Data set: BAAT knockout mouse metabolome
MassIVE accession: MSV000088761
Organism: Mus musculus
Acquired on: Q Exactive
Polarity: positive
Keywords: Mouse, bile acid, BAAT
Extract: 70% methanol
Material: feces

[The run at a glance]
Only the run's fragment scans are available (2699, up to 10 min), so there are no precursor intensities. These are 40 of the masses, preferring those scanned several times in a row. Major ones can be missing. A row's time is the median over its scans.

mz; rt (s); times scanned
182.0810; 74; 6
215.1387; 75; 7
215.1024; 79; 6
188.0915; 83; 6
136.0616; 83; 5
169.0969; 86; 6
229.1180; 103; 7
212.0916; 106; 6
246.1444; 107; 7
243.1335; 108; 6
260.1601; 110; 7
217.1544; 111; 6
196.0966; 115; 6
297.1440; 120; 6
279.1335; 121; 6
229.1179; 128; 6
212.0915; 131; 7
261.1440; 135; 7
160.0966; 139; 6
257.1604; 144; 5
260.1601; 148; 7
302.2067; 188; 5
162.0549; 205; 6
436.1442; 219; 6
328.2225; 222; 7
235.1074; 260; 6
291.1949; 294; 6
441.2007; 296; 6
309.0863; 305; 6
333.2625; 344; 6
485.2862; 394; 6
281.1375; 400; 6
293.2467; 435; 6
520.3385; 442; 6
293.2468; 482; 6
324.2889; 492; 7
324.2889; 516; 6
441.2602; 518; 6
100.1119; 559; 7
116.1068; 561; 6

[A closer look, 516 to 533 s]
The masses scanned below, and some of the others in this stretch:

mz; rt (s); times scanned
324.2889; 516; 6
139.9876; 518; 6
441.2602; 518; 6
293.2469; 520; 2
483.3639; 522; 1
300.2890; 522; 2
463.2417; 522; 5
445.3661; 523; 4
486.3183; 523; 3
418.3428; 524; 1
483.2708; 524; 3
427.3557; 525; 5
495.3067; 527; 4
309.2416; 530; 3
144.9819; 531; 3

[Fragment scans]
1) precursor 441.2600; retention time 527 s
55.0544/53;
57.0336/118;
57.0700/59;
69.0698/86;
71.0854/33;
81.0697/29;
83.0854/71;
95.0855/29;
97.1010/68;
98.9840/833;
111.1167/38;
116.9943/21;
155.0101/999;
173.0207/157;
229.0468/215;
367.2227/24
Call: A weak lead: LPG O-14:1, C20H41O8P, [M+H]+.
Peak assignments:
- m/z 229.0468 C6H14O7P+
- m/z 173.0207 C3H10O6P+
- m/z 155.0101 C3H8O5P+
- m/z 98.9840 H4O4P+
- m/z 97.1010 C7H13+
- m/z 83.0854 C6H11+
- m/z 69.0698 C5H9+
- m/z 57.0700 C4H9+
- m/z 57.0336 C3H5O+
- m/z 55.0544 C4H7+

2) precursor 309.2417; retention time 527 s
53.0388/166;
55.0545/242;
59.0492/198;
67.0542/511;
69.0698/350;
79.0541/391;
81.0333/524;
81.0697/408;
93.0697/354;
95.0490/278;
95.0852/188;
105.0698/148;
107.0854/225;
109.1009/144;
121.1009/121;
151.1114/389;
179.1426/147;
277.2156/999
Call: A weak lead: FA 18:3;O methyl ester, C19H32O3, [M+H]+.
Peak assignments:
- m/z 277.2156 C18H29O2+ (loss of CH4O)
- m/z 179.1426 C12H19O+
- m/z 151.1114 C10H15O+
- m/z 121.1009 C9H13+
- m/z 109.1009 C8H13+
- m/z 107.0854 C8H11+
- m/z 105.0698 C8H9+
- m/z 95.0852 C7H11+
- m/z 95.0490 C6H7O+
- m/z 93.0697 C7H9+
- m/z 81.0697 C6H9+
- m/z 81.0333 C5H5O+
- m/z 79.0541 C6H7+
- m/z 69.0698 C5H9+
- m/z 67.0542 C5H7+
- m/z 59.0492 C3H7O+
- m/z 55.0545 C4H7+
- m/z 53.0388 C4H5+

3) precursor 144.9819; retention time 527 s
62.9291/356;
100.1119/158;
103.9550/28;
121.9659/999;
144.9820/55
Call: Likely inorganic or metal-containing ion.

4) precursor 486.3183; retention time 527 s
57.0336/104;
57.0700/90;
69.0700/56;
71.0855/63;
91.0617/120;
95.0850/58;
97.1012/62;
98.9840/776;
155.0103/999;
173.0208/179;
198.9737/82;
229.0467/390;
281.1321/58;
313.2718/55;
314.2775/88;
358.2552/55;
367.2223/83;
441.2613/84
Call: Best ion formula, uncertain: C22H49NO8P+. Another ion of the same compound would help confirm this.
Peak assignments:
- m/z 441.2613 C20H42O8P+ (loss of C2H7N)
- m/z 229.0467 C6H14O7P+
- m/z 173.0208 C3H10O6P+
- m/z 155.0103 C3H8O5P+
- m/z 98.9840 H4O4P+
- m/z 97.1012 C7H13+
- m/z 95.0850 C7H11+
- m/z 71.0855 C5H11+
- m/z 69.0700 C5H9+
- m/z 57.0700 C4H9+
- m/z 57.0336 C3H5O+

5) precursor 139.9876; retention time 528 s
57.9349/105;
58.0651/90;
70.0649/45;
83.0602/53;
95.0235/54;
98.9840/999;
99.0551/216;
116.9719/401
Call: Likely inorganic or metal-containing ion. This scan alone may not settle the call.

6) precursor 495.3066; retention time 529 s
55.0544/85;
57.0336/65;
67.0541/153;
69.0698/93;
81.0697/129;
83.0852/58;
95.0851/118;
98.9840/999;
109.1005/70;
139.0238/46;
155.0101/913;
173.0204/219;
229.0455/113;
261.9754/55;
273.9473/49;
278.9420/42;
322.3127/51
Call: C24H48O8P+; most likely C24H47O8P as [M+H]+. No structure assigned. Likely class: Glycerophospholipids.
Peak assignments:
- m/z 173.0204 C3H10O6P+
- m/z 155.0101 C3H8O5P+
- m/z 109.1005 C8H13+
- m/z 98.9840 H4O4P+
- m/z 95.0851 C7H11+
- m/z 83.0852 C6H11+
- m/z 81.0697 C6H9+
- m/z 69.0698 C5H9+
- m/z 67.0541 C5H7+
- m/z 57.0336 C3H5O+
- m/z 55.0544 C4H7+

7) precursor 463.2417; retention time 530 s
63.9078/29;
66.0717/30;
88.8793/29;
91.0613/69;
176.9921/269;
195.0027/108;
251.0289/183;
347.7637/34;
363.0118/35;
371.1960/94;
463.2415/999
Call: Elutes with scan 1, and together they fit one molecule, C20H41O8P, as [M+H]+ there and [M+Na]+ here. Likely the lipid LPG O-14:1 (C20H41O8P, [M+Na]+).
Peak assignments:
- m/z 463.2415 precursor
- m/z 371.1960 C17H33NaO5P+ (loss of C3H8O3)
- m/z 251.0289 C6H13NaO7P+
- m/z 195.0027 C3H9NaO6P+
- m/z 176.9921 C3H7NaO5P+

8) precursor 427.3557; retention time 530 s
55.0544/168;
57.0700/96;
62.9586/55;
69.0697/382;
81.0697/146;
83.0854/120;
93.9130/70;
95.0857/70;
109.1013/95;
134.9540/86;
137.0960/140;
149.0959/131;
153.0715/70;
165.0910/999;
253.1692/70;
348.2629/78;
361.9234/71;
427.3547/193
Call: C29H47O2+; most likely C29H46O2 as [M+H]+. No structure assigned. Likely class: Prenol lipids.
Chance of each structure for C29H46O2 [M+H]+:
- CC(C)=CCCC(C)=CCCC(C)CCCC1(C)CCc2c(C)c(O)c(C)c(C)c2O1, p=0.49
- something else, p=0.51
Peak assignments:
- m/z 427.3547 precursor
- m/z 165.0910 C10H13O2+
- m/z 149.0959 C10H13O+
- m/z 137.0960 C9H13O+
- m/z 109.1013 C8H13+
- m/z 95.0857 C7H11+
- m/z 83.0854 C6H11+
- m/z 81.0697 C6H9+
- m/z 69.0697 C5H9+
- m/z 57.0700 C4H9+
- m/z 55.0544 C4H7+

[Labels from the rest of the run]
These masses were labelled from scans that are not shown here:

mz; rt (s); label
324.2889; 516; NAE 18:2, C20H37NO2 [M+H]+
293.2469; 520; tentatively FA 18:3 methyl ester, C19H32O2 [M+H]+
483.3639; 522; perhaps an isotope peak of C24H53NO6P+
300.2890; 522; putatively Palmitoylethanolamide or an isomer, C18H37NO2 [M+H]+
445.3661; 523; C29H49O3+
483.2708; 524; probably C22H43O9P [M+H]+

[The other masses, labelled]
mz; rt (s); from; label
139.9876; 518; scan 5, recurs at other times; probably an inorganic or metal-containing ion (perhaps background, or a peak's tail)
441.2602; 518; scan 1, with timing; probably [M+H]+ of the molecule that gives 463.2417 (likely LPG O-14:1)
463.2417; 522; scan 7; likely LPG O-14:1, C20H41O8P [M+Na]+
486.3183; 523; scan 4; tentatively C22H49NO8P+
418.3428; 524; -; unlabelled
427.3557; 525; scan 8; probably C29H46O2 [M+H]+
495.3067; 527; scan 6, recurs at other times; probably C24H47O8P [M+H]+ (perhaps background, or a peak's tail)
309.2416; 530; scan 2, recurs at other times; tentatively FA 18:3;O methyl ester, C19H32O3 [M+H]+ (perhaps background, or a peak's tail)
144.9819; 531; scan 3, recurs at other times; probably an inorganic or metal-containing ion (perhaps background, or a peak's tail)

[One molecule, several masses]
- At 522 s, 2 masses probably come from one molecule, likely LPG O-14:1 (C20H41O8P): 463.2417 [M+Na]+ and 441.2602 [M+H]+.